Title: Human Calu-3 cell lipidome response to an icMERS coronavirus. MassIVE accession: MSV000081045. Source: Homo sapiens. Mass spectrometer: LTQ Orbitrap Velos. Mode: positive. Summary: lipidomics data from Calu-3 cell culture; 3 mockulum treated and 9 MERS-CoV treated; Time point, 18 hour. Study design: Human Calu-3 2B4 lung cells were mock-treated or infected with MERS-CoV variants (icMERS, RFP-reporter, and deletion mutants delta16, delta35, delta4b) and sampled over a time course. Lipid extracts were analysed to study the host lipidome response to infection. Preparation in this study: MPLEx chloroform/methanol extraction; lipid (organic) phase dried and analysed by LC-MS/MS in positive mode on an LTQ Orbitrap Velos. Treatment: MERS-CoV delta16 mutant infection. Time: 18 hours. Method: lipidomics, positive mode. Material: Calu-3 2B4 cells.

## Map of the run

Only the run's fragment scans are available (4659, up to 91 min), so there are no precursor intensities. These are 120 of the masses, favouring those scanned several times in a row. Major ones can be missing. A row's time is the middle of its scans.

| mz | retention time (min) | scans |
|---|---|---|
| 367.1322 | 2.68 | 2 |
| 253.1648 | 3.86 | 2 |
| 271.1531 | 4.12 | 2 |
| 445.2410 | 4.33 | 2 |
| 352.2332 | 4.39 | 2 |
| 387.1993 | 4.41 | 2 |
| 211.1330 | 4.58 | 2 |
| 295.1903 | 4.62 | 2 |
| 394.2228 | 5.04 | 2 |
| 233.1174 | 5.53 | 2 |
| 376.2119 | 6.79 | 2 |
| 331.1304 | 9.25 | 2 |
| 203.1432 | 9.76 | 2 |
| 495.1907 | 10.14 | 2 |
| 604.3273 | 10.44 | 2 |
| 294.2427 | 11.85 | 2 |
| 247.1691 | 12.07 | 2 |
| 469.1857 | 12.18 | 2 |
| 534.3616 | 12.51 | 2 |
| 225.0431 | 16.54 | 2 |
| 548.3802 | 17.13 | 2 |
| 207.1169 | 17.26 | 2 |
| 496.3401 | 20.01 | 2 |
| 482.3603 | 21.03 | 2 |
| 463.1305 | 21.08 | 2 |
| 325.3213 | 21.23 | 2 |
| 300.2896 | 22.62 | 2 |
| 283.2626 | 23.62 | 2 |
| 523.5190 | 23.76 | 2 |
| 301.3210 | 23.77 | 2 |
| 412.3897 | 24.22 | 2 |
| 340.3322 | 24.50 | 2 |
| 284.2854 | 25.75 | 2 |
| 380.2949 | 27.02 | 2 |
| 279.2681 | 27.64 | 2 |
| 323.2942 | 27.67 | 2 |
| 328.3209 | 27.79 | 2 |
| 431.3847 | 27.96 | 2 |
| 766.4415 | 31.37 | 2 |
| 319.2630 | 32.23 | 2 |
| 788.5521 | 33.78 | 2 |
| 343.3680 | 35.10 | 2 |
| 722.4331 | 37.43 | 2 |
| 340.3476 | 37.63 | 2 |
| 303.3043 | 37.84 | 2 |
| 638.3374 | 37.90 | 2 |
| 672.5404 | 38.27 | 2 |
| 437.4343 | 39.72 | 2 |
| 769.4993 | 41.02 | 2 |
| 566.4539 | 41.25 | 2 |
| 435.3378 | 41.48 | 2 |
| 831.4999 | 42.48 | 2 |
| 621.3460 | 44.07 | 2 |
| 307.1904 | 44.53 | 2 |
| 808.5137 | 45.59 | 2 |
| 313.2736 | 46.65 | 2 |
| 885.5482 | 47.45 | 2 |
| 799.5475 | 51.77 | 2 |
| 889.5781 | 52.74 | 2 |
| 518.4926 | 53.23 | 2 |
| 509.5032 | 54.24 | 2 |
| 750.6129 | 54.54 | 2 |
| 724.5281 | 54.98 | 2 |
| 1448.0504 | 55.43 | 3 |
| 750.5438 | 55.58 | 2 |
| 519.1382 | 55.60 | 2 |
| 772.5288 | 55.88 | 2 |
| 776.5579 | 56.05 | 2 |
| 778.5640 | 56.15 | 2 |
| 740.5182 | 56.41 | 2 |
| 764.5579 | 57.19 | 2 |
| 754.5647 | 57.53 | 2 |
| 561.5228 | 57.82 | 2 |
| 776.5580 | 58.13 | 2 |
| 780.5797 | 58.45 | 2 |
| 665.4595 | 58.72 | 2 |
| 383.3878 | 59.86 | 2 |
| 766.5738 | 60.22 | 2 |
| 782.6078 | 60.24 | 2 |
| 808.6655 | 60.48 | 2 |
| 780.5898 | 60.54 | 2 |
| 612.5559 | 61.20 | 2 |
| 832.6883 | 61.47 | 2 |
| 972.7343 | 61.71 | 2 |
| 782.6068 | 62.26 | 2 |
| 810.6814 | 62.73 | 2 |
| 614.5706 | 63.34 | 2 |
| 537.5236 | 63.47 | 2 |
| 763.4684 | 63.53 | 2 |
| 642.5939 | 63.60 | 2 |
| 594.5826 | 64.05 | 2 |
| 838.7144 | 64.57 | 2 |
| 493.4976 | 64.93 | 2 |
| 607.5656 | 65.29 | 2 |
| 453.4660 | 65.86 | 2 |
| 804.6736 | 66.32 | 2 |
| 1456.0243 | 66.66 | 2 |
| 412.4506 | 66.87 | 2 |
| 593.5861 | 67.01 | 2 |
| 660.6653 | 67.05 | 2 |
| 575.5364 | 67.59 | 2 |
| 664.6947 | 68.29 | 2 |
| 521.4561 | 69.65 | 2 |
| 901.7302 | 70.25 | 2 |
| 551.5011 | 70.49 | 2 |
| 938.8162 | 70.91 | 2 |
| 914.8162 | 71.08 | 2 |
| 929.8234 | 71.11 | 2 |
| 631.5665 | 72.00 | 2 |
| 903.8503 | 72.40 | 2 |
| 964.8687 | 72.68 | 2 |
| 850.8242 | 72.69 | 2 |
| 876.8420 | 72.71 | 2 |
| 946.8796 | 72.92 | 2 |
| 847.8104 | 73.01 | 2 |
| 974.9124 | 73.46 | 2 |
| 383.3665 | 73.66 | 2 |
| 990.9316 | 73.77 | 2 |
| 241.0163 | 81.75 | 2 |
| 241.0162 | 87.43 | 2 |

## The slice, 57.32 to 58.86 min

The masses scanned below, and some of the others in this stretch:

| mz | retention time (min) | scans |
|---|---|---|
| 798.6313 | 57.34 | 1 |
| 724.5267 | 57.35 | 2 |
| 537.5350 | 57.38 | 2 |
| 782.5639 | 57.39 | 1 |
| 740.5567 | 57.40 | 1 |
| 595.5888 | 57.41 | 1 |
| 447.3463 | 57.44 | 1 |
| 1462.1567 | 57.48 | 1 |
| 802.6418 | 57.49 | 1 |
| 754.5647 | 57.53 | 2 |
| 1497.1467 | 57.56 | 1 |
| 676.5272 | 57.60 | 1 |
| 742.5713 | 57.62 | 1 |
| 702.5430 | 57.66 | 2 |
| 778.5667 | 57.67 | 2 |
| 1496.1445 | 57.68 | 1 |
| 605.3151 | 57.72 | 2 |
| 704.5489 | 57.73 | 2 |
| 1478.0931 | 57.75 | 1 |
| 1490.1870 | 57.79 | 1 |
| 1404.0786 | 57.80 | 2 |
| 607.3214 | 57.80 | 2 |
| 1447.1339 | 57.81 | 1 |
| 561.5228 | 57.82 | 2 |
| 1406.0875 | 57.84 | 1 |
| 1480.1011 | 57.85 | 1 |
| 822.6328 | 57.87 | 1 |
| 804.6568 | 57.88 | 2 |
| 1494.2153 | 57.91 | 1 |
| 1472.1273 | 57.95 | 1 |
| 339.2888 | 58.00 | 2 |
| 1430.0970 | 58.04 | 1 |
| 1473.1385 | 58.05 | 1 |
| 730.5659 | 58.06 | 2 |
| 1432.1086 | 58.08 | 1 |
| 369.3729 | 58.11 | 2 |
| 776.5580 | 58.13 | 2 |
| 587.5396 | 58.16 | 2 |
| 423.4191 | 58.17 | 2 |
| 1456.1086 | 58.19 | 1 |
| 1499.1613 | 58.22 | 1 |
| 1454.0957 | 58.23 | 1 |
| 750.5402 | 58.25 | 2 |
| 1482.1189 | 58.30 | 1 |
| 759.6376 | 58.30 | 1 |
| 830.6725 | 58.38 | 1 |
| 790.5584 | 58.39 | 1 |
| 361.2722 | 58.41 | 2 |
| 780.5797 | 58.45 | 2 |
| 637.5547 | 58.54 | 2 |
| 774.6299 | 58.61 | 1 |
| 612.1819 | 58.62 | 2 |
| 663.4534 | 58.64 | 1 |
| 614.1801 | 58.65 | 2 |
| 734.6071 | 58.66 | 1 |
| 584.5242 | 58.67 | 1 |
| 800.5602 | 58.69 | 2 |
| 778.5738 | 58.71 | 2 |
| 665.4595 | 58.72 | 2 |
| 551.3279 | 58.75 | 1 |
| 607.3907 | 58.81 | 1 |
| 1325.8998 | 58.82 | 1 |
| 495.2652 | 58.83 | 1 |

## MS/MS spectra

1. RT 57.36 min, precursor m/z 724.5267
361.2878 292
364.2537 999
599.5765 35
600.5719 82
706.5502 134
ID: Best ion formula, uncertain: C41H75NO7P+.
Annotated peaks:
- m/z 600.5719 C40H74NO2+

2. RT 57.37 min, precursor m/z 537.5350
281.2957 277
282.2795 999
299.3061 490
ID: Likely N-[2-(hexadecanoylamino)ethyl]hexadecanamide, CCCCCCCCCCCCCCCC(=O)NCCNC(=O)CCCCCCCCCCCCCCC or a close isomer (C34H68N2O2, [M+H]+). Likely class: Fatty Acyls.
Annotated peaks:
- m/z 281.2957 C18H37N2+
- m/z 282.2795 C18H36NO+
- m/z 299.3061 C18H39N2O+

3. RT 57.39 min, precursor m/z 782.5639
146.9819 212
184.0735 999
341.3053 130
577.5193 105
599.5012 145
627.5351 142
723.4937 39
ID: Best ion formula, uncertain: C42H82NNaO8P+.
Annotated peaks:
- m/z 146.9819 C2H5NaO4P+
- m/z 341.3053 C21H41O3+

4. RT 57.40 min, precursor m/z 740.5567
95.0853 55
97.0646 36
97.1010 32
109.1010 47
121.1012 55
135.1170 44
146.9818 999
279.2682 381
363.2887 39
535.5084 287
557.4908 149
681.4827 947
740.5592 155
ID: Ion C40H80NNaO7P+, likely [M+Na]+ of C40H80NO7P; structure open. Likely class: Glycerophospholipids.
Annotated peaks:
- m/z 95.0853 C7H11+
- m/z 109.1010 C8H13+
- m/z 121.1012 C9H13+
- m/z 135.1170 C10H15+
- m/z 146.9818 C2H5NaO4P+
- m/z 279.2682 C19H35O+
- m/z 681.4827 C37H71NaO7P+
- m/z 740.5592 precursor

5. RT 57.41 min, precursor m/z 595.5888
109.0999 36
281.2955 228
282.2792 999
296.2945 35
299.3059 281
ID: Ranked ion formulas (unconfirmed): C36H75N4O2+, score 0.26.

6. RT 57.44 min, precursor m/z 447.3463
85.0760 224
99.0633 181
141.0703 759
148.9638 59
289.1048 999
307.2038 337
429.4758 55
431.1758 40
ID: Best ion formula, uncertain: C28H47O4+. This scan alone may not settle the call. Much of the strong signal is not assigned to this ion.

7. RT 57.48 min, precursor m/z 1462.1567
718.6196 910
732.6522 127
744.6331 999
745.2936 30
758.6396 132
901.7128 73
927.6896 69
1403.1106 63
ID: Best ion formula, uncertain: C80H164N2NaO14P2+. This ion alone may not settle the call. Much of the strong signal is not assigned to this ion.

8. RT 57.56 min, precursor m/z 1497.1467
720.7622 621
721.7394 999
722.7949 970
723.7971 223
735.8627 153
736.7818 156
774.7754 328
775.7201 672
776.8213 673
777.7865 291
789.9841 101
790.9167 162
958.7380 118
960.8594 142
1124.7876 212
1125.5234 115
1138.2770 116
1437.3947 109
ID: Best ion formula, uncertain: C82H164NO17P2+. This scan alone may not settle the call. Much of the strong signal is not assigned to this ion.

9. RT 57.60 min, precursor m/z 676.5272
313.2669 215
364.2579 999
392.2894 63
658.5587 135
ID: Ion formula C37H75NO7P+; adduct and structure open. This scan alone may not settle the call.

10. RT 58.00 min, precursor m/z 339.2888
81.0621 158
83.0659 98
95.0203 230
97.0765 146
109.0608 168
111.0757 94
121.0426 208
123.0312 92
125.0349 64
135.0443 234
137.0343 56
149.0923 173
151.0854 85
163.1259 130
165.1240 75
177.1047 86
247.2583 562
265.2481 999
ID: Ion formula C21H39O3+; adduct and structure open. This scan alone may not settle the call.

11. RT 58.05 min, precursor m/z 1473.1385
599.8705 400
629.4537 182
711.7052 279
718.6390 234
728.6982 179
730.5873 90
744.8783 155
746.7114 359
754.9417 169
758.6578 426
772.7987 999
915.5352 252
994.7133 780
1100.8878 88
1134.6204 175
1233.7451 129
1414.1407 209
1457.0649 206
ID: Best ion formula, uncertain: C82H160N3O14P2+. This ion alone may not settle the call. Much of the strong signal is not assigned to this ion.

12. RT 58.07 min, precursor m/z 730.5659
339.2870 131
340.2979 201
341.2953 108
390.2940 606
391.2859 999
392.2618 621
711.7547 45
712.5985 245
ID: Tentatively the lipid PE 36:1 (C41H80NO8P, [M+H-H2O]+). What was isolated is the M+2 isotope of that ion.

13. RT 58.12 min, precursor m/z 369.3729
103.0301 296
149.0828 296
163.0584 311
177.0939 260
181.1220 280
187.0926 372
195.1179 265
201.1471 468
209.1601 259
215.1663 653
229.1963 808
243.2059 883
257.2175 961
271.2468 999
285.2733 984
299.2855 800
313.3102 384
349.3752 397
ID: Best ion formula, uncertain: C24H49O2+. Much of the strong signal is not assigned to this ion.

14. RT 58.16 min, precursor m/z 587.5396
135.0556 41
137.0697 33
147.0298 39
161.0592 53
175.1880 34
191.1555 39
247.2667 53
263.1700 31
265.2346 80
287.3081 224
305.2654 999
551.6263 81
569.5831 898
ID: Best ion formula, uncertain: C39H71O3+. This scan alone may not settle the call. Much of the strong signal is not assigned to this ion.

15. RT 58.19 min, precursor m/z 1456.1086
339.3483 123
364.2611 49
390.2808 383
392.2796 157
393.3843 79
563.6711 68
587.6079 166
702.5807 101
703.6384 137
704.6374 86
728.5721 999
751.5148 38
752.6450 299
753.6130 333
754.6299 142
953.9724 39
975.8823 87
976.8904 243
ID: Best ion formula, uncertain: C82H157N2O14P2+. This ion alone may not settle the call. Much of the strong signal is not assigned to this ion.

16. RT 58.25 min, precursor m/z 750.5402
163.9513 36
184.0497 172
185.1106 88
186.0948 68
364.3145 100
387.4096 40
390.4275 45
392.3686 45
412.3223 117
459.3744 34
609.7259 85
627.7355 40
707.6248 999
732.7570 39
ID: Best ion formula, uncertain: C41H78NNaO7P+. This scan alone may not settle the call. Much of the strong signal is not assigned to this ion.

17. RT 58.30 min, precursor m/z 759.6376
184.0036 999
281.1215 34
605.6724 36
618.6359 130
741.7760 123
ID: Best ion formula, uncertain: C43H88N2O6P+. This scan alone may not settle the call.

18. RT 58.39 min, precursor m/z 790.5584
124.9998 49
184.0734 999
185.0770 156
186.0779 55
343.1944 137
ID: Ion C42H81NO10P+, likely [M+H]+ of C42H80NO10P; structure open. Likely class: Glycerophospholipids.
Annotated peaks:
- m/z 124.9998 C2H6O4P+
- m/z 184.0734 C5H15NO4P+
- m/z 343.1944 C24H25NO+•

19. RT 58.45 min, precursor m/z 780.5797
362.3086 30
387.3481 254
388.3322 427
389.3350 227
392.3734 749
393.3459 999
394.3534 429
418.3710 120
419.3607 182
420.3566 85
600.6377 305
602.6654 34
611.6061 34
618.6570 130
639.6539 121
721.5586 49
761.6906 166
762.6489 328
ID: Best ion formula, uncertain: C45H81NO7P+. What was isolated is the M+2 isotope of that ion.

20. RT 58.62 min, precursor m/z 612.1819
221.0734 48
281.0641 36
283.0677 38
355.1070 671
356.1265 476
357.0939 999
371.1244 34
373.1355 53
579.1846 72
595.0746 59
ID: Reads as siloxane background ion. This scan alone may not settle the call.

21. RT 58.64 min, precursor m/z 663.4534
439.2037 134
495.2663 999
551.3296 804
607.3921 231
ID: Likely Tris(2,4-di-tert-butylphenyl)phosphate, CC(C)(C)c1ccc(OP(=O)(Oc2ccc(C(C)(C)C)cc2C(C)(C)C)Oc2ccc(C(C)(C)C)cc2C(C)(C)C)c(C(C)(C)C)c1 or a close isomer (C42H63O4P, [M+H]+). Likely class: Organic phosphoric acids and derivatives.
Annotated peaks:
- m/z 439.2037 C26H32O4P+
- m/z 495.2663 C30H40O4P+
- m/z 551.3296 C34H48O4P+
- m/z 607.3921 C38H56O4P+
Ranked candidates for C42H63O4P [M+H]+:
- 40% Tris(2,4-di-tert-butylphenyl)phosphate, CC(C)(C)c1ccc(OP(=O)(Oc2ccc(C(C)(C)C)cc2C(C)(C)C)Oc2ccc(C(C)(C)C)cc2C(C)(C)C)c(C(C)(C)C)c1
- 4% tris(3,5-ditert-butylphenyl) phosphate, CC(C)(C)c1cc(OP(=O)(Oc2cc(C(C)(C)C)cc(C(C)(C)C)c2)Oc2cc(C(C)(C)C)cc(C(C)(C)C)c2)cc(C(C)(C)C)c1
- 56% none of these

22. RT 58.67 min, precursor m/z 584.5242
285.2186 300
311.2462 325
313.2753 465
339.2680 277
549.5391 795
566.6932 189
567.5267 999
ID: Best ion formula, uncertain: C35H70NO5+.

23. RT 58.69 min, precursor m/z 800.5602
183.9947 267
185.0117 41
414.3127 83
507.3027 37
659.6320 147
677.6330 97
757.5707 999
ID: Best ion formula, uncertain: C45H80NNaO7P+. This scan alone may not settle the call. Much of the strong signal is not assigned to this ion.

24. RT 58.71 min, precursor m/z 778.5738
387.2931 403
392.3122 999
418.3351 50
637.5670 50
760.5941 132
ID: Best ion formula, uncertain: C45H81NO7P+.

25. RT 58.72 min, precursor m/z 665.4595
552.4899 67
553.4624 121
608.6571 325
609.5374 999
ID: Best ion formula, uncertain: C42H64O4P+. What was isolated is the M+2 isotope of that ion.

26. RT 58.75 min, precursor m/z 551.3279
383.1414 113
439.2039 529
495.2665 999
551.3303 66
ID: Tentatively bis(2,4-ditert-butylphenyl) phenyl phosphate, CC(C)(C)c1ccc(OP(=O)(Oc2ccccc2)Oc2ccc(C(C)(C)C)cc2C(C)(C)C)c(C(C)(C)C)c1 (C34H47O4P, [M+H]+). Likely class: Organic phosphoric acids and derivatives.
Annotated peaks:
- m/z 383.1414 C22H24O4P+
- m/z 439.2039 C26H32O4P+
- m/z 495.2665 C30H40O4P+
- m/z 551.3303 precursor
Ranked candidates for C34H47O4P [M+H]+:
- 54% bis(2,4-ditert-butylphenyl) phenyl phosphate, CC(C)(C)c1ccc(OP(=O)(Oc2ccccc2)Oc2ccc(C(C)(C)C)cc2C(C)(C)C)c(C(C)(C)C)c1
- 46% none of these

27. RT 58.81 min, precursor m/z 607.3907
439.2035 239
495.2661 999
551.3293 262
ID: Ion C38H56O4P+, likely [M+H]+ of C38H55O4P; structure open. Likely class: Organic phosphoric acids and derivatives.
Annotated peaks:
- m/z 439.2035 C26H32O4P+
- m/z 495.2661 C30H40O4P+
- m/z 551.3293 C34H48O4P+
Ranked candidates for C38H55O4P [M+H]+:
- 16% CC(C)(C)c1ccc(OP(=O)(Oc2ccc(C(C)(C)C)cc2C(C)(C)C)Oc2ccc(C(C)(C)C)cc2C(C)(C)C)cc1 (in silico)
- 4% (2-tert-butylphenyl) bis(2,4-ditert-butylphenyl) phosphate, CC(C)(C)c1ccc(OP(=O)(Oc2ccccc2C(C)(C)C)Oc2ccc(C(C)(C)C)cc2C(C)(C)C)c(C(C)(C)C)c1
- 80% none of these

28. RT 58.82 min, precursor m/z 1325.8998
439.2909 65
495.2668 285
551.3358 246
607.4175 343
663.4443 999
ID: Best ion formula, uncertain: C84H127O8P2+. This ion alone may not settle the call. Much of the strong signal is not assigned to this ion.

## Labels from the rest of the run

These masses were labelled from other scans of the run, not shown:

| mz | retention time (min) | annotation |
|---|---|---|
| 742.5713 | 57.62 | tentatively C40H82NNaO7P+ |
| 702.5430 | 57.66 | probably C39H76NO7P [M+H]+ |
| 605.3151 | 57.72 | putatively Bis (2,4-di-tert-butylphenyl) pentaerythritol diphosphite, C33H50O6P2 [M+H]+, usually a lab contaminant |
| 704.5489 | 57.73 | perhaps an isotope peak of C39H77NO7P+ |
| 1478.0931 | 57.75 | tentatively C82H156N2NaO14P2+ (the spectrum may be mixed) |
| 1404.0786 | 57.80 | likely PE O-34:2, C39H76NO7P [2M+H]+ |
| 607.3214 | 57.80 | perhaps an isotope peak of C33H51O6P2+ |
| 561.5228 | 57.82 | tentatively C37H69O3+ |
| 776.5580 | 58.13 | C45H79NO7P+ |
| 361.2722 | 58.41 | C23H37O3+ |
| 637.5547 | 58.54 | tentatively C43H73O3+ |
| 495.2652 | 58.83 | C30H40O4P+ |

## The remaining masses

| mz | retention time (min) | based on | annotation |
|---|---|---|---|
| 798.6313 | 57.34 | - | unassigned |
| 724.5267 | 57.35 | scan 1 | tentatively C41H75NO7P+ |
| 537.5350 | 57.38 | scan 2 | likely N-[2-(hexadecanoylamino)ethyl]hexadecanamide or an isomer, C34H68N2O2 [M+H]+, usually a lab contaminant |
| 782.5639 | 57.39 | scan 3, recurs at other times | tentatively C42H82NNaO8P+ (perhaps background, or a peak's tail) |
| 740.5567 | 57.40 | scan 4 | probably C40H80NO7P [M+Na]+ |
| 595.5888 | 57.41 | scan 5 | unassigned |
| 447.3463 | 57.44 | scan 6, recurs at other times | tentatively C28H47O4+ (the spectrum may be mixed) (perhaps background, or a peak's tail) |
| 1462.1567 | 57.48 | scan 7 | tentatively C80H164N2NaO14P2+ (the spectrum may be mixed) |
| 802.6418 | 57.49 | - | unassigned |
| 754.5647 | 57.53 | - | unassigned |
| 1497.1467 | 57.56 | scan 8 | tentatively C82H164NO17P2+ (the spectrum may be mixed) |
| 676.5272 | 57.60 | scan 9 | probably C37H75NO7P+ |
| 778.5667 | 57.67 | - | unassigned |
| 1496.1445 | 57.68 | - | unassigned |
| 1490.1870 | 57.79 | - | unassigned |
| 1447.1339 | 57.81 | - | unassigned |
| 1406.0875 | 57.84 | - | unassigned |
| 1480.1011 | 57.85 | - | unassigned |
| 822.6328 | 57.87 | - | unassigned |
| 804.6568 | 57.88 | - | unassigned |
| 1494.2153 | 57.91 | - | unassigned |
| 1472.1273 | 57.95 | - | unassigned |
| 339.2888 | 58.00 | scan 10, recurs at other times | probably C21H39O3+ (perhaps background, or a peak's tail) |
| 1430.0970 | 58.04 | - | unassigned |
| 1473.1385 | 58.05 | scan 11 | tentatively C82H160N3O14P2+ (the spectrum may be mixed) |
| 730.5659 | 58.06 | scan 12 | perhaps an isotope peak of C41H79NO7P+ |
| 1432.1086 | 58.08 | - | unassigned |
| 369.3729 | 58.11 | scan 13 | tentatively C24H49O2+ (the spectrum may be mixed) |
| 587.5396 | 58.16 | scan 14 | tentatively C39H71O3+ (the spectrum may be mixed) |
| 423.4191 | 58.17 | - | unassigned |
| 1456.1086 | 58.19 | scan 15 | tentatively C82H157N2O14P2+ (the spectrum may be mixed) |
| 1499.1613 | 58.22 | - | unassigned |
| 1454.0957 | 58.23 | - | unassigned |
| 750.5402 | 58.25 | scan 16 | tentatively C41H78NNaO7P+ (the spectrum may be mixed) |
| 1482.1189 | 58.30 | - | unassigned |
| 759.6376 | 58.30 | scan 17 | tentatively C43H88N2O6P+ |
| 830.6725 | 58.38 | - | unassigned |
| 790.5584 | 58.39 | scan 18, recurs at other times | probably C42H80NO10P [M+H]+ (perhaps background, or a peak's tail) |
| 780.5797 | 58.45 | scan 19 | perhaps an isotope peak of C45H81NO7P+ |
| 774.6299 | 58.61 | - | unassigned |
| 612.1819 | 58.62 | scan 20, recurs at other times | probably a siloxane background ion (perhaps background, or a peak's tail) |
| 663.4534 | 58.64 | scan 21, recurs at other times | likely Tris(2,4-di-tert-butylphenyl)phosphate or an isomer, C42H63O4P [M+H]+, usually a lab contaminant (perhaps background, or a peak's tail) |
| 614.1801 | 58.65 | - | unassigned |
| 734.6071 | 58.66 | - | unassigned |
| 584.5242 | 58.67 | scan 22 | tentatively C35H70NO5+ |
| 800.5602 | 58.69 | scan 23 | tentatively C45H80NNaO7P+ (the spectrum may be mixed) |
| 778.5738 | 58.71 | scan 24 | tentatively C45H81NO7P+ |
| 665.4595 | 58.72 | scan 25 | perhaps an isotope peak of C42H64O4P+ |
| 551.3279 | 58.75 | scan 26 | tentatively bis(2,4-ditert-butylphenyl) phenyl phosphate, C34H47O4P [M+H]+, usually a lab contaminant |
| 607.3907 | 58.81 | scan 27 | probably C38H55O4P [M+H]+ |
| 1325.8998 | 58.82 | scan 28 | tentatively C84H127O8P2+ (the spectrum may be mixed) |